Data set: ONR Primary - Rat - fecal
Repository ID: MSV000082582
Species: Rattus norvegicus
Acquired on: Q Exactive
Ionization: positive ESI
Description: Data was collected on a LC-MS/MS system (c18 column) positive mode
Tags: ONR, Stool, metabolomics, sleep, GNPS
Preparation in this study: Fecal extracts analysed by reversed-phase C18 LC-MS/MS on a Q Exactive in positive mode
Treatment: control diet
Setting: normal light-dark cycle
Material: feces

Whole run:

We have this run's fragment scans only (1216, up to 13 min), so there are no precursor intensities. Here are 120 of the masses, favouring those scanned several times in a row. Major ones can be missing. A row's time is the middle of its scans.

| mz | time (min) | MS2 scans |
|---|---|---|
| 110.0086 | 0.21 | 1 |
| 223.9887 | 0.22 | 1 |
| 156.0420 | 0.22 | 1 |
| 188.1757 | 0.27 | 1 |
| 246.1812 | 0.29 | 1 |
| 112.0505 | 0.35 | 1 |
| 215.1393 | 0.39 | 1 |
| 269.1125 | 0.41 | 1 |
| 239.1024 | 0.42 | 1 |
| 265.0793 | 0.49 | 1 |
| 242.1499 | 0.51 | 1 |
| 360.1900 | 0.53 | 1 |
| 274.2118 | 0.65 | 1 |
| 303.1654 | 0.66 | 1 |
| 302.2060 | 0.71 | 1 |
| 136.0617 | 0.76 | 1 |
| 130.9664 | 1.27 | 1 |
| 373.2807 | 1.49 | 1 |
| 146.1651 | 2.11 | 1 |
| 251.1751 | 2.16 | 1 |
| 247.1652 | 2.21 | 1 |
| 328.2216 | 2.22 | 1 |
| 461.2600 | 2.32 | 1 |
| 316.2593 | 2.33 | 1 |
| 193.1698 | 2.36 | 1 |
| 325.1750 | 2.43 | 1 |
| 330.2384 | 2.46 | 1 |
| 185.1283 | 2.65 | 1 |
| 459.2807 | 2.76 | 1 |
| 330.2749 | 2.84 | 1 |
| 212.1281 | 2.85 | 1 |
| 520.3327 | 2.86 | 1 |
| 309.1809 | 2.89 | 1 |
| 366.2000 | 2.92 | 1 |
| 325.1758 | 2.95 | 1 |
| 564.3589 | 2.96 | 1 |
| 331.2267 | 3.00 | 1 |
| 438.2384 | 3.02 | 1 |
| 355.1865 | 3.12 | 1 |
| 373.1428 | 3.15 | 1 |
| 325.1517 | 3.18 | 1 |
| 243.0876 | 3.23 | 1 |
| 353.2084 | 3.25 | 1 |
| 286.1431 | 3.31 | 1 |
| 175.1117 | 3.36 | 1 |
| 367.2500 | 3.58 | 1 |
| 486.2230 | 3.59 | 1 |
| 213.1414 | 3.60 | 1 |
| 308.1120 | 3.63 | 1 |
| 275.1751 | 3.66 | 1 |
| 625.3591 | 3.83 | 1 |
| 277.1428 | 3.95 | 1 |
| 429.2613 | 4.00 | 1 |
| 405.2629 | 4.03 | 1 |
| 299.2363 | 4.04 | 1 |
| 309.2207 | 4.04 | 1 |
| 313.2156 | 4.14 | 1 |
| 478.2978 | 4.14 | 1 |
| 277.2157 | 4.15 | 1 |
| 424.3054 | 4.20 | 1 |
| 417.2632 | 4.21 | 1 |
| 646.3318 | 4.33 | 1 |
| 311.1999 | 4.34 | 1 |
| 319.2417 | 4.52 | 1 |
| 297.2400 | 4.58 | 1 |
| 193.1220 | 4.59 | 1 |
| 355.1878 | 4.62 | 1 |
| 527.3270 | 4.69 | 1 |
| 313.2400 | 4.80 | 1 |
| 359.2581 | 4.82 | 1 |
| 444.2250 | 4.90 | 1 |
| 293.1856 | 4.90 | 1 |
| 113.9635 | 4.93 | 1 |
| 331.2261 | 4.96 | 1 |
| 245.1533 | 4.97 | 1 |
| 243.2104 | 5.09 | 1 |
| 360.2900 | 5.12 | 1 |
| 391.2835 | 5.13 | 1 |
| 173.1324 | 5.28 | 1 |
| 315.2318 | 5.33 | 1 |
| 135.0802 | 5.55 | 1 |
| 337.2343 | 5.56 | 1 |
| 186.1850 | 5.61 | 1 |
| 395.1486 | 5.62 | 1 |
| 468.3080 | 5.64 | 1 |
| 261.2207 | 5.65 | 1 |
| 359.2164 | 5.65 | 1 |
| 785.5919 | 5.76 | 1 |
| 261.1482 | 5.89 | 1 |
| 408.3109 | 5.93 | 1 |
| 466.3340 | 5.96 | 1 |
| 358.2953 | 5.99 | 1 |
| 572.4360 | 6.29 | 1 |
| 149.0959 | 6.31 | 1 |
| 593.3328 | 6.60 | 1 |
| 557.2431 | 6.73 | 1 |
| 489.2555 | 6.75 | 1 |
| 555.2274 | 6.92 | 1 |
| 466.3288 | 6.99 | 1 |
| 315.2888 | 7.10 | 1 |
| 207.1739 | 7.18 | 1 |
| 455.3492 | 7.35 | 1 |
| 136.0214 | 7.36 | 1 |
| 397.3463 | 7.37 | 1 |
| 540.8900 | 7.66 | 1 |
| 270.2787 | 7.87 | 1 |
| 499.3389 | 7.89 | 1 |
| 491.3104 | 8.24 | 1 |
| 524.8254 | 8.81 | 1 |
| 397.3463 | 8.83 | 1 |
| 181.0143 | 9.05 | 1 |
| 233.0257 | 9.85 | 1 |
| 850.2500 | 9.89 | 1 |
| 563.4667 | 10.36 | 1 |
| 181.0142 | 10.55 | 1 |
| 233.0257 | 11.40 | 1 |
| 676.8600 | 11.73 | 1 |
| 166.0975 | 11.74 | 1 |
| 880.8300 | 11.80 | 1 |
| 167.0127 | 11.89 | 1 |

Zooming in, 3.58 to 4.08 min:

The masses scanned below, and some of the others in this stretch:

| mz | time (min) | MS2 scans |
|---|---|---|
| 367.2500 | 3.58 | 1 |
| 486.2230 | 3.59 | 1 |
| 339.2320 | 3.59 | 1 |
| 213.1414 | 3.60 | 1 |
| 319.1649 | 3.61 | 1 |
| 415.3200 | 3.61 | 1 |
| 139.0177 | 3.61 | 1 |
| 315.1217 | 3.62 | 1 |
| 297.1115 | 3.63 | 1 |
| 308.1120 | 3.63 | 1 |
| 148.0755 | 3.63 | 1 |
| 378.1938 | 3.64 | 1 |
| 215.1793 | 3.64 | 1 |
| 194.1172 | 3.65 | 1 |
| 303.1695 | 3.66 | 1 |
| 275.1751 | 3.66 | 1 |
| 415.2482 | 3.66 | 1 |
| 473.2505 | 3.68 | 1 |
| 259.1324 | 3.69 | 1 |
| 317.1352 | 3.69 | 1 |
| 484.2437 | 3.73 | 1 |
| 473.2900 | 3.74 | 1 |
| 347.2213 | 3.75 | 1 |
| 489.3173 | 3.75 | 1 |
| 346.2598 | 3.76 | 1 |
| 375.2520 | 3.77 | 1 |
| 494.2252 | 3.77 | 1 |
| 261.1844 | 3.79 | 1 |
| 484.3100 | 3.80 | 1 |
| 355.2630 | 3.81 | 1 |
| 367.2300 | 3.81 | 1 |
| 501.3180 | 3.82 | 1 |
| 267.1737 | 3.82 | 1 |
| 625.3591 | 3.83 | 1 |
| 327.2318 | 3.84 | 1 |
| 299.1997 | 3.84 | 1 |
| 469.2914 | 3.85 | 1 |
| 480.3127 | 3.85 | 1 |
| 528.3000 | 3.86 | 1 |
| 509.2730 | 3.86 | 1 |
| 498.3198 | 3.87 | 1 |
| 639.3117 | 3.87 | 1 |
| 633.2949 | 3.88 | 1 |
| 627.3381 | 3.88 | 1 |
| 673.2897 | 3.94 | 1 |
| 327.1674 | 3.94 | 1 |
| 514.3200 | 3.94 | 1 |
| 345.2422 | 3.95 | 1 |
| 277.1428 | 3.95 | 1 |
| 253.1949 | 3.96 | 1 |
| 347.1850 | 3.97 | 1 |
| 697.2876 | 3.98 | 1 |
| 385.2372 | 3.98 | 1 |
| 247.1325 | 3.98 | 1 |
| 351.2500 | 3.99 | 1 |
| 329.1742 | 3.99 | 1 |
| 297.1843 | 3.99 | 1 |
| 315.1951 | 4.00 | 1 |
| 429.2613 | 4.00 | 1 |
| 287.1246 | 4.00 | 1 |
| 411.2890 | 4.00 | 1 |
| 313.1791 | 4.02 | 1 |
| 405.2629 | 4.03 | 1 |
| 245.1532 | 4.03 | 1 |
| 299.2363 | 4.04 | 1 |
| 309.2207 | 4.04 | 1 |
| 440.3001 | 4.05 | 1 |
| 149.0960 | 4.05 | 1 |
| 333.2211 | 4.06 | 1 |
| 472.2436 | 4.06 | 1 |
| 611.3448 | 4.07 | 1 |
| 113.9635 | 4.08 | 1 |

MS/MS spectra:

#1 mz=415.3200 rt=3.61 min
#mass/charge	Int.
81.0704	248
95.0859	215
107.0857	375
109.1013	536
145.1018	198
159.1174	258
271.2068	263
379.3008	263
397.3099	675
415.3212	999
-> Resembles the [M+H-H2O]+ spectrum of Ecdysone (CC(C(O)CCC(C)(C)O)C1CCC2(O)C3=CC(=O)C4CC(O)C(O)CC4(C)C3CCC12C, m/z 447.3105); the precursor differs by -O2. Ion formula C27H43O3+. The formula is firmer than the structure.
Assigned peaks: 81.0704 = C6H9+ | 95.0859 = C7H11+ | 107.0857 = C8H11+ | 109.1013 = C8H13+ | 145.1018 = C11H13+ | 159.1174 = C12H15+ | 271.2068 = C19H27O+ | 379.3008 = C27H39O+ (2 H2O lost) | 397.3099 = C27H41O2+ (H2O lost) | 415.3212 = precursor

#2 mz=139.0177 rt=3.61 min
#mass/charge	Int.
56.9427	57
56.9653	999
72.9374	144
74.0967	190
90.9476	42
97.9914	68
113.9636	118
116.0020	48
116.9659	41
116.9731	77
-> Reads as inorganic or metal-containing ion.

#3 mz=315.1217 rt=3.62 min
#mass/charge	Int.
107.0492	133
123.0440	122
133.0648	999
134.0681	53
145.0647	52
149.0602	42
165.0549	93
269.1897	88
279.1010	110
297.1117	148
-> C18H19O5+; most likely C18H18O5 as [M+H]+. No structure assigned. Class: Furanoid lignans.
Assigned peaks: 107.0492 = C7H7O+ | 123.0440 = C7H7O2+ | 133.0648 = C9H9O+ | 145.0647 = C10H9O+ | 149.0602 = C9H9O2+ | 165.0549 = C9H9O3+ | 279.1010 = C18H15O3+ (2 H2O lost) | 297.1117 = C18H17O4+ (H2O lost)
Possible structures for C18H18O5 [M+H]+ (probability): 5-Hydroxyenterolactone, O=C1OCC(Cc2cccc(O)c2)C1Cc1cc(O)cc(O)c1 0.26 | 4'-Hydroxyenterolactone, O=C1OCC(Cc2ccc(O)c(O)c2)C1Cc1cccc(O)c1 0.10 | 4-Hydroxyenterolactone, O=C1OCC(Cc2cccc(O)c2)C1Cc1ccc(O)c(O)c1 0.08 | 6'-Hydroxyenterolactone, O=C1OCC(Cc2cc(O)ccc2O)C1Cc1cccc(O)c1 0.04 | 6-Hydroxyenterolactone, O=C1OCC(Cc2cccc(O)c2)C1Cc1cc(O)ccc1O 0.04 | none of these 0.48

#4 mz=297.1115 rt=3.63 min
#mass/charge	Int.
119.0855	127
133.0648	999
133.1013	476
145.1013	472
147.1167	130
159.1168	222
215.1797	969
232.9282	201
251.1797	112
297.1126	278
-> Best ion formula, uncertain: C18H17O4+.
Assigned peaks: 119.0855 = C9H11+ | 133.0648 = C9H9O+ | 133.1013 = C10H13+ | 145.1013 = C11H13+ | 297.1126 = precursor
Possible structures for C18H18O5 [M+H-H2O]+ (probability): 4-Hydroxyenterolactone, O=C1OCC(Cc2cccc(O)c2)C1Cc1ccc(O)c(O)c1 0.06 | 5-Hydroxyenterolactone, O=C1OCC(Cc2cccc(O)c2)C1Cc1cc(O)cc(O)c1 0.04 | none of these 0.90

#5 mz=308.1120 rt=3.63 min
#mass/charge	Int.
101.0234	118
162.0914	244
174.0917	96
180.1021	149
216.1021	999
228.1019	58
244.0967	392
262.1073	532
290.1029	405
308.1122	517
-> C15H18NO6+; most likely C15H17NO6 as [M+H]+. No structure assigned.
Assigned peaks: 101.0234 = C4H5O3+ | 162.0914 = C10H12NO+ | 174.0917 = C11H12NO+ | 180.1021 = C10H14NO2+ | 216.1021 = C13H14NO2+ (C2H4O4 lost) | 228.1019 = C14H14NO2+ (CH4O4 lost) | 244.0967 = C14H14NO3+ (CH2O2 + H2O lost) | 262.1073 = C14H16NO4+ (CH2O2 lost) | 290.1029 = C15H16NO5+ (H2O lost) | 308.1122 = precursor

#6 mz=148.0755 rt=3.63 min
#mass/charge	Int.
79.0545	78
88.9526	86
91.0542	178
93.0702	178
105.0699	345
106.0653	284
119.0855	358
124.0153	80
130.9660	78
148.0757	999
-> Composition C9H10NO+; not identified further.

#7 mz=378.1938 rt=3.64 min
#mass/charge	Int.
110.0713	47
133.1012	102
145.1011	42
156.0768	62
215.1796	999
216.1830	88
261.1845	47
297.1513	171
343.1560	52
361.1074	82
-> Low-mass fragments fit 156.0768 C6H10N3O2+, 133.1012 C10H13+. Formula candidates: C20H29ClN3O2+ 0.10.

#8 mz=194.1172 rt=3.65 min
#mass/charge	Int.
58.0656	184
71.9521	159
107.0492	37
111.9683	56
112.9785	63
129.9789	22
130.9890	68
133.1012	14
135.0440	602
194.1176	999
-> C11H16NO2+; most likely C11H16NO2 as [M]+. No structure assigned.
Assigned peaks: 58.0656 = C3H8N+ | 107.0492 = C7H7O+ (C4H9NO lost) | 135.0440 = C8H7O2+ (C3H9N lost) | 194.1176 = precursor
Possible structures for C11H16NO2 [M]+ (probability): (4-carboxyphenyl)methyl-trimethylazanium, C[N+](C)(C)Cc1ccc(C(=O)O)cc1 0.48 | (3-carboxyphenyl)methyl-trimethylazanium, C[N+](C)(C)Cc1cccc(C(=O)O)c1 0.03 | none of these 0.49

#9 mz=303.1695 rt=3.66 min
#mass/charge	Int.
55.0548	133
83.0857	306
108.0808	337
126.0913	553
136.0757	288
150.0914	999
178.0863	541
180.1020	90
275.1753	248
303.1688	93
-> Composition C17H23N2O3+; not identified further.
Assigned peaks: 55.0548 = C4H7+ | 83.0857 = C6H11+ | 108.0808 = C7H10N+ | 126.0913 = C7H12NO+ | 136.0757 = C8H10NO+ | 150.0914 = C9H12NO+ | 178.0863 = C10H12NO2+ | 180.1020 = C10H14NO2+ | 275.1753 = C16H23N2O2+ (CO lost) | 303.1688 = precursor

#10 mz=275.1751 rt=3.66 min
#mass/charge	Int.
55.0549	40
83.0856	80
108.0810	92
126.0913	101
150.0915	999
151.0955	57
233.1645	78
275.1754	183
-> Best ion formula, uncertain: C16H23N2O2+.
Assigned peaks: 55.0549 = C4H7+ | 83.0856 = C6H11+ | 108.0810 = C7H10N+ | 126.0913 = C7H12NO+ | 150.0915 = C9H12NO+ | 233.1645 = C14H21N2O+ (C2H2O lost) | 275.1754 = precursor

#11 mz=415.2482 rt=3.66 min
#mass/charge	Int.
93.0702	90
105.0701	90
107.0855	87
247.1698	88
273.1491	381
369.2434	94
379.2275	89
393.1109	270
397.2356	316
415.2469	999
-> Composition C25H35O5+; not identified further.
Assigned peaks: 93.0702 = C7H9+ | 105.0701 = C8H9+ | 107.0855 = C8H11+ | 247.1698 = C16H23O2+ | 273.1491 = C17H21O3+ | 369.2434 = C24H33O3+ (CH2O2 lost) | 379.2275 = C25H31O3+ (2 H2O lost) | 415.2469 = precursor

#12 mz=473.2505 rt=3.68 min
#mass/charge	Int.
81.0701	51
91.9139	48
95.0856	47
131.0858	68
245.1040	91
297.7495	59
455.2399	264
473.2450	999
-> Losses from the precursor: H2O to 455.2399. Low-mass fragments fit 131.0858 C10H11+, 95.0856 C7H11+, 81.0701 C6H9+. Formula candidates: C22H37N2O9+ 0.09.

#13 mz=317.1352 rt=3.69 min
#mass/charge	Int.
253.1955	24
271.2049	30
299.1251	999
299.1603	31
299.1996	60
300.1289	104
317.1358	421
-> C16H22NaO5+; most likely C16H22O5 as [M+Na]+. No structure assigned. A better scan would help confirm this.
Assigned peaks: 299.1251 = C16H20NaO4+ (H2O lost) | 317.1358 = precursor

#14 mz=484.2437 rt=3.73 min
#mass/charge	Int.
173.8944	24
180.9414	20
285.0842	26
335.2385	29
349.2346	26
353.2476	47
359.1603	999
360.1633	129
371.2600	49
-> Best ion formula, uncertain: C26H34N3O6+.
Assigned peaks: 353.2476 = C24H33O2+ | 359.1603 = C19H23N2O5+

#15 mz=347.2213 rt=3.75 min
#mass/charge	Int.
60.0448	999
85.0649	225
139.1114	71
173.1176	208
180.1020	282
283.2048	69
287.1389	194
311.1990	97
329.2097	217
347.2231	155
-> Composition C21H31O4+; not identified further. A better scan would help confirm this. Much of the strong signal is not assigned to this ion.

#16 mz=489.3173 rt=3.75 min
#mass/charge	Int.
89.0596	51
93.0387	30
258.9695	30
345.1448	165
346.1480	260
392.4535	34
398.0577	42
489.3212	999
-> Best ion formula, uncertain: C27H46NaO6+. A better scan would help confirm this.

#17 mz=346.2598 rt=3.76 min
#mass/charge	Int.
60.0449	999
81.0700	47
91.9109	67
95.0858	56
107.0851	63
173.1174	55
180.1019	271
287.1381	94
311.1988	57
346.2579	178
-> Low-mass fragments fit 173.1174 C9H17O3+, 107.0851 C8H11+, 95.0858 C7H11+, 60.0449 C2H6NO+. Formula candidates: C18H36NO5+ 0.33.

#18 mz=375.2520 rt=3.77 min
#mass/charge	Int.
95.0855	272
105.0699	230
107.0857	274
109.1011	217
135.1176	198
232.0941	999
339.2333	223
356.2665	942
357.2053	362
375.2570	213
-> Best ion formula, uncertain: C23H35O4+.

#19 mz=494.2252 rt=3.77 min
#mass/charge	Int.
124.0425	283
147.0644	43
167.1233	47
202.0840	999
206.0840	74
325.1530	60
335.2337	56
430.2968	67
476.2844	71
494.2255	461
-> Best ion formula, uncertain: C25H33N3NaO6+. Another ion of the same compound would help confirm this.
Assigned peaks: 147.0644 = C6H11O4+ | 202.0840 = C10H13NNaO2+ | 325.1530 = C17H22N2NaO3+ | 494.2255 = precursor

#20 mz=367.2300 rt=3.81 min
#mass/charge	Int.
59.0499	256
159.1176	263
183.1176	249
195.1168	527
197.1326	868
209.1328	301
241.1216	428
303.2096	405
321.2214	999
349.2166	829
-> Low-mass fragments fit 159.1176 C12H15+, 59.0499 C3H7O+.

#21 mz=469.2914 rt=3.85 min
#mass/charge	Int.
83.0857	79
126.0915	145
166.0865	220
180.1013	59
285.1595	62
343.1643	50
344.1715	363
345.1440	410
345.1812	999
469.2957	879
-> Low-mass fragments fit 126.0915 C7H12NO+, 83.0857 C6H11+.

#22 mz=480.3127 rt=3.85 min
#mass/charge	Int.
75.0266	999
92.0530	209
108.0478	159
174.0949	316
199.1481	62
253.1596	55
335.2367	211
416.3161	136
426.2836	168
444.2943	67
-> Tentatively CSCCNC(=O)CCC(C)C1CCC2C3C(=O)CC4CC(O)CCC4(C)C3CC(O)C12C (C27H45NO4S, [M+H]+).
Assigned peaks: 75.0266 = C3H7S+ | 92.0530 = C3H10NS+ | 108.0478 = C3H10NOS+ | 174.0949 = C8H16NOS+ | 199.1481 = C15H19+ | 253.1596 = C18H21O+ | 335.2367 = C24H31O+ | 416.3161 = C26H42NO3+ (CH4OS lost) | 426.2836 = C27H40NOS+ (3 H2O lost) | 444.2943 = C27H42NO2S+ (2 H2O lost)
Possible structures for C27H45NO4S [M+H]+ (probability): CSCCNC(=O)CCC(C)C1CCC2C3C(=O)CC4CC(O)CCC4(C)C3CC(O)C12C 0.67 | none of these 0.33

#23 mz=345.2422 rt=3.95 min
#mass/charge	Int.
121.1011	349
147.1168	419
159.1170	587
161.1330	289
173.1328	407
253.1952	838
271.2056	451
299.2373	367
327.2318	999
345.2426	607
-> Level 3: related to the [M+H-H2O]+ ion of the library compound, CC1(C(=O)O)CCCC2(C)C1CCC13CC(CCC21)C1(CO)OC31, with +C2H4 (+28.0313 Da). Ion formula C22H33O3+. The link is tentative.
Assigned peaks: 121.1011 = C9H13+ | 147.1168 = C11H15+ | 159.1170 = C12H15+ | 161.1330 = C12H17+ | 173.1328 = C13H17+ | 253.1952 = C19H25+ (C3H8O3 lost) | 271.2056 = C19H27O+ (C3H6O2 lost) | 299.2373 = C21H31O+ (CH2O2 lost) | 327.2318 = C22H31O2+ (H2O lost) | 345.2426 = precursor

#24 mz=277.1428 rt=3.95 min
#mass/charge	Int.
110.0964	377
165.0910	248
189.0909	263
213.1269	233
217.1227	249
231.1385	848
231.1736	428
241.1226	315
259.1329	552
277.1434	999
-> Composition C16H21O4+; not identified further.
Assigned peaks: 165.0910 = C10H13O2+ | 189.0909 = C12H13O2+ (C4H8O2 lost) | 213.1269 = C15H17O+ (CH2O2 + H2O lost) | 217.1227 = C14H17O2+ (C2H4O2 lost) | 231.1385 = C15H19O2+ (CH2O2 lost) | 241.1226 = C16H17O2+ (2 H2O lost) | 259.1329 = C16H19O3+ (H2O lost) | 277.1434 = precursor
Possible structures (probability): CC(=CCC1=C(C)C(=O)C(C)=C(C)C1=O)CCC(=O)O as [M+H]+ 0.10 | Cc1c(C)c(O)c(C=CC2(C)CCC(=O)O2)c(C)c1O as [M+H]+ 0.05 | Tocopheronic acid, CC1=C(C)C(=O)C(CCC(C)(O)CCC(=O)O)=C(C)C1=O as [M+H-H2O]+ 0.04 | none of these 0.81

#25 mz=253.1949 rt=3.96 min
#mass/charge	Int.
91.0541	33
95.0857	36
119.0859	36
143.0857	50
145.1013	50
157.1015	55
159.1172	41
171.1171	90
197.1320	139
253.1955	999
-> Composition C19H25+; not identified further.
Assigned peaks: 91.0541 = C7H7+ | 95.0857 = C7H11+ | 119.0859 = C9H11+ | 143.0857 = C11H11+ | 145.1013 = C11H13+ | 157.1015 = C12H13+ (C7H12 lost) | 159.1172 = C12H15+ (C7H10 lost) | 171.1171 = C13H15+ (C6H10 lost) | 197.1320 = C15H17+ (C4H8 lost) | 253.1955 = precursor
Possible structures (probability): Dehydroepiandrosterone, CC12CCC3C(CC=C4CC(O)CCC43C)C1CCC2=O as [M+H-2H2O]+ 0.43 | Cc1ccc2c(c1)C(O)CC1C2CCC2(C)CCCC12 as [M+H-H2O]+ 0.03 | none of these 0.54

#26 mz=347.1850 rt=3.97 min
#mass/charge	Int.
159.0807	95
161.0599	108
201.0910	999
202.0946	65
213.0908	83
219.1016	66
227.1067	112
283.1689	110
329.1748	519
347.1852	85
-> Composition C20H27O5+; not identified further. Class: Prenol lipids.
Assigned peaks: 159.0807 = C11H11O+ | 161.0599 = C10H9O2+ | 201.0910 = C13H13O2+ | 213.0908 = C14H13O2+ | 219.1016 = C13H15O3+ | 227.1067 = C15H15O2+ | 283.1689 = C19H23O2+ (CH2O2 + H2O lost) | 329.1748 = C20H25O4+ (H2O lost) | 347.1852 = precursor

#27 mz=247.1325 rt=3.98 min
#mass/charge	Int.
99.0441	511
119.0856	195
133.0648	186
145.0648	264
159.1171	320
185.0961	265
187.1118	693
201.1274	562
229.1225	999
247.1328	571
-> Composition C15H19O3+; not identified further.
Assigned peaks: 99.0441 = C5H7O2+ | 119.0856 = C9H11+ | 133.0648 = C9H9O+ | 145.0648 = C10H9O+ | 159.1171 = C12H15+ (C3H4O3 lost) | 185.0961 = C13H13O+ (C2H6O2 lost) | 187.1118 = C13H15O+ (C2H4O2 lost) | 201.1274 = C14H17O+ (CH2O2 lost) | 229.1225 = C15H17O2+ (H2O lost) | 247.1328 = precursor

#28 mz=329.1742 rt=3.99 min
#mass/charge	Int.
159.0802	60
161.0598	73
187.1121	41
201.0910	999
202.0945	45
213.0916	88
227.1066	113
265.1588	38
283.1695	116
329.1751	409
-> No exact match. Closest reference: 1,4a-dimethyl-9-oxo-7-propan-2-yl-3,4,10,10a-tetrahydro-2H-phenanthrene-1-carboxylic acid, CC(C)c1ccc2c(c1)C(=O)CC1C(C)(C(=O)O)CCCC21C ([M+H]+ 315.1955), shifted by +13.9793 (+O -H2). Formula C20H24O4, [M+H]+. Suggests CH2 oxidized to a carbonyl. The link is tentative.
Assigned peaks: 161.0598 = C10H9O2+ | 187.1121 = C13H15O+ | 201.0910 = C13H13O2+ | 213.0916 = C14H13O2+ | 227.1066 = C15H15O2+ | 265.1588 = C19H21O+ (CH2O2 + H2O lost) | 283.1695 = C19H23O2+ (CH2O2 lost) | 329.1751 = precursor

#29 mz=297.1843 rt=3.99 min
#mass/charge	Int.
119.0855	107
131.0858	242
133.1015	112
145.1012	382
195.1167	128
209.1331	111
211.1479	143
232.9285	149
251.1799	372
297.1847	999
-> Composition C20H25O2+; not identified further. Class: Prenol lipids.
Assigned peaks: 119.0855 = C9H11+ | 131.0858 = C10H11+ | 133.1015 = C10H13+ | 145.1012 = C11H13+ | 195.1167 = C15H15+ | 209.1331 = C16H17+ (C4H8O2 lost) | 211.1479 = C16H19+ (C4H6O2 lost) | 251.1799 = C19H23+ (CH2O2 lost) | 297.1847 = precursor

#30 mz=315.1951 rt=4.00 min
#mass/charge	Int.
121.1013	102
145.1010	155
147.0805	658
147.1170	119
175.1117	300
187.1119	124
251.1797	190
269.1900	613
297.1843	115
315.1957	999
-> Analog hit: 7-hydroxy-1,4a-dimethyl-9-oxo-7-propan-2-yl-2,3,4,4b,5,6,10,10a-octahydrophenanthrene-1-carboxylic acid | CC(C)C1(O)C=C2C(=O)CC3C(C)(C(=O)O)CCCC3(C)C2CC1 | [M+H-H2O]+ | delta -2.0157 | -H2. That gives C20H27O3+. The scaffold is a hypothesis.
Assigned peaks: 121.1013 = C9H13+ | 145.1010 = C11H13+ | 147.0805 = C10H11O+ | 147.1170 = C11H15+ | 175.1117 = C12H15O+ | 187.1119 = C13H15O+ | 251.1797 = C19H23+ (CH2O2 + H2O lost) | 269.1900 = C19H25O+ (CH2O2 lost) | 297.1843 = C20H25O2+ (H2O lost) | 315.1957 = precursor

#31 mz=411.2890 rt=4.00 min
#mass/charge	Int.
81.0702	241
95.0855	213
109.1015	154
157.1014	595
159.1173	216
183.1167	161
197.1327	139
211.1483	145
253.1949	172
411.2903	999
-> Composition C27H39O3+; not identified further. Class: Steroids and steroid derivatives.
Assigned peaks: 81.0702 = C6H9+ | 95.0855 = C7H11+ | 109.1015 = C8H13+ | 157.1014 = C12H13+ | 159.1173 = C12H15+ | 183.1167 = C14H15+ | 197.1327 = C15H17+ | 211.1483 = C16H19+ | 253.1949 = C19H25+ | 411.2903 = precursor

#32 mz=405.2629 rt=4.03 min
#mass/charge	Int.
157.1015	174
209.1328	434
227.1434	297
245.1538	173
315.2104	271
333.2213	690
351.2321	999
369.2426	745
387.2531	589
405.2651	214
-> Composition C24H37O5+; not identified further. Class: Steroids and steroid derivatives.
Assigned peaks: 157.1015 = C12H13+ | 209.1328 = C16H17+ | 227.1434 = C16H19O+ | 245.1538 = C16H21O2+ | 315.2104 = C24H27+ | 333.2213 = C24H29O+ | 351.2321 = C24H31O2+ (3 H2O lost) | 369.2426 = C24H33O3+ (2 H2O lost) | 387.2531 = C24H35O4+ (H2O lost) | 405.2651 = precursor

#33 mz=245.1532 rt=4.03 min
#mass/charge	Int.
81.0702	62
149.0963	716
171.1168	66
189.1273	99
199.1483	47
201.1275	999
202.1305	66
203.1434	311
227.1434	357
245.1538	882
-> Composition C16H21O2+; not identified further. Class: Benzopyrans.
Assigned peaks: 81.0702 = C6H9+ | 149.0963 = C10H13O+ (C6H8O lost) | 171.1168 = C13H15+ (C3H6O2 lost) | 189.1273 = C13H17O+ (C3H4O lost) | 199.1483 = C15H19+ (CH2O2 lost) | 201.1275 = C14H17O+ (C2H4O lost) | 203.1434 = C14H19O+ (C2H2O lost) | 227.1434 = C16H19O+ (H2O lost) | 245.1538 = precursor

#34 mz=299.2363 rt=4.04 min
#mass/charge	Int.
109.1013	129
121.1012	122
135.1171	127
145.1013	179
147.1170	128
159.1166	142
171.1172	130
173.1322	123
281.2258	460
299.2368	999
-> Composition C21H31O+; not identified further. Class: Steroids and steroid derivatives.
Assigned peaks: 109.1013 = C8H13+ | 121.1012 = C9H13+ | 135.1171 = C10H15+ | 145.1013 = C11H13+ | 147.1170 = C11H15+ | 159.1166 = C12H15+ | 171.1172 = C13H15+ | 173.1322 = C13H17+ | 281.2258 = C21H29+ (H2O lost) | 299.2368 = precursor
Possible structures for C21H32O2 [M+H-H2O]+ (probability): 5beta-pregnan-3,20-dione, CC(=O)C1CCC2C3CCC4CC(=O)CCC4(C)C3CCC12C 0.25 | C=C1CCC2C3CCC4CC(C)(O)CCC4(C=O)C3CCC12C 0.04 | none of these 0.71

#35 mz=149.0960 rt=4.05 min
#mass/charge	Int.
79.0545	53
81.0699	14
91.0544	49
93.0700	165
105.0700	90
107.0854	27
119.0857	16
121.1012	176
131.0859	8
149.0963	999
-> Composition C10H13O+; not identified further.
Assigned peaks: 79.0545 = C6H7+ (C4H6O lost) | 81.0699 = C6H9+ (C4H4O lost) | 91.0544 = C7H7+ (C3H6O lost) | 93.0700 = C7H9+ (C3H4O lost) | 105.0700 = C8H9+ (C2H4O lost) | 107.0854 = C8H11+ (C2H2O lost) | 119.0857 = C9H11+ (CH2O lost) | 121.1012 = C9H13+ (CO lost) | 131.0859 = C10H11+ (H2O lost) | 149.0963 = precursor

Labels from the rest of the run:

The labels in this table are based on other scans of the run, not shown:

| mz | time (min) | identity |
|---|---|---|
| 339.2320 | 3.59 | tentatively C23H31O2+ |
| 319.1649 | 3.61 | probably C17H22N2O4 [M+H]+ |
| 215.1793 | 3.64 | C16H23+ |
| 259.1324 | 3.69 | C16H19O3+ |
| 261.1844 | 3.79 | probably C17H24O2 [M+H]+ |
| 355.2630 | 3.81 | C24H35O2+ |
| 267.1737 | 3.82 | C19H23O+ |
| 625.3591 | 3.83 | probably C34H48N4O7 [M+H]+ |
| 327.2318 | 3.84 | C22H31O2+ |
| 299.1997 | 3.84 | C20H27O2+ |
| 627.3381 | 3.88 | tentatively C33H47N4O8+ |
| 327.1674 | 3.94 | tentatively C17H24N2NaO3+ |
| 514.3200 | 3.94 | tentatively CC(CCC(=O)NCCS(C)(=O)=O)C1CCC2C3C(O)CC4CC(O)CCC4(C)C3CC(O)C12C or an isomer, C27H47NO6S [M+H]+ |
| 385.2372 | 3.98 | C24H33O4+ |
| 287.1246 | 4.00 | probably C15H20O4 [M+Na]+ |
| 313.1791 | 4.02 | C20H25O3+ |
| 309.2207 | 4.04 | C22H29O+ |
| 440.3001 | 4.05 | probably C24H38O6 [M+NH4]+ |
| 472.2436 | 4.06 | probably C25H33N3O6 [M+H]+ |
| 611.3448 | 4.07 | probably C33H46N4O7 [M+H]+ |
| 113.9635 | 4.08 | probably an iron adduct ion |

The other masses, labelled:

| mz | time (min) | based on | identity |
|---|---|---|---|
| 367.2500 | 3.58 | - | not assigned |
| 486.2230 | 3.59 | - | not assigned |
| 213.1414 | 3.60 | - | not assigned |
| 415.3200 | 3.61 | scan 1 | C27H43O3+ |
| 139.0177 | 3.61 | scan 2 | probably an inorganic or metal-containing ion |
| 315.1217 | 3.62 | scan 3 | probably C18H18O5 [M+H]+ |
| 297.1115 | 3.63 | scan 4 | tentatively C18H17O4+ |
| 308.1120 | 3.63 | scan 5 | probably C15H17NO6 [M+H]+ |
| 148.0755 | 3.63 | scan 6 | probably C9H10NO+ |
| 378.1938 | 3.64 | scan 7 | not assigned |
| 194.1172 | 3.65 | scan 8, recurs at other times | probably C11H16NO2 [M]+ (perhaps background, or a peak's tail) |
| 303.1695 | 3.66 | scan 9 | C17H23N2O3+ |
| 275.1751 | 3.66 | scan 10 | tentatively C16H23N2O2+ |
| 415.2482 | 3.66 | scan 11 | C25H35O5+ |
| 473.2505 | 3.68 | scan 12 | not assigned |
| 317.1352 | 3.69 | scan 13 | probably C16H22O5 [M+Na]+ |
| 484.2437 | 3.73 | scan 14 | tentatively C26H34N3O6+ |
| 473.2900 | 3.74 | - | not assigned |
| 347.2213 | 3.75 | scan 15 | probably C21H31O4+ (the spectrum may be mixed) |
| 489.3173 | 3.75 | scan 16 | tentatively C27H46NaO6+ |
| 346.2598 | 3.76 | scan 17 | not assigned |
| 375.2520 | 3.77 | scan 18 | tentatively C23H35O4+ |
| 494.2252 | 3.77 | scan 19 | tentatively C25H33N3NaO6+ |
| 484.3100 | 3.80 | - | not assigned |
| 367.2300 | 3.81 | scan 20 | not assigned |
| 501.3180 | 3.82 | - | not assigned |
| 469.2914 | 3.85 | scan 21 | not assigned |
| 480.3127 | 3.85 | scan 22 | tentatively CSCCNC(=O)CCC(C)C1CCC2C3C(=O)CC4CC(O)CCC4(C)C3CC(O)C12C, C27H45NO4S [M+H]+ |
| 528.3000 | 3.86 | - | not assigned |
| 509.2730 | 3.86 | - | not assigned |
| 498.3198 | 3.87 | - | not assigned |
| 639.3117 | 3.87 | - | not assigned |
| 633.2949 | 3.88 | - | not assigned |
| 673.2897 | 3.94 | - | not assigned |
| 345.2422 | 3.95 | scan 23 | C22H33O3+ |
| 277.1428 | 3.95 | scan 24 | C16H21O4+ |
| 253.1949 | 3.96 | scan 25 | C19H25+ |
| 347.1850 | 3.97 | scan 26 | C20H27O5+ |
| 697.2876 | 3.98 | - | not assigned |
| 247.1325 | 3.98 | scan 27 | C15H19O3+ |
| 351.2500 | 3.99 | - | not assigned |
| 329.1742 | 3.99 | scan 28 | probably C20H24O4 [M+H]+ |
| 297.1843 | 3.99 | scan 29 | C20H25O2+ |
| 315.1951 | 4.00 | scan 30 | C20H27O3+ |
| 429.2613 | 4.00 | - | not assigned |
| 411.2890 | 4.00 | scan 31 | C27H39O3+ |
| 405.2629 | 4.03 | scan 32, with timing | probably [M+H-H2O]+ of the molecule that gives 440.3001 (C24H38O6) |
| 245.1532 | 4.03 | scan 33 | C16H21O2+ |
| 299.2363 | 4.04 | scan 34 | C21H31O+ |
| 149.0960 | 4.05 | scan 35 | C10H13O+ |
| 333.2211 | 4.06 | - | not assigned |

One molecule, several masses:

- At 4.05 min, 2 masses probably come from one molecule, C24H38O6: 440.3001 [M+NH4]+ and 405.2629 [M+H-H2O]+.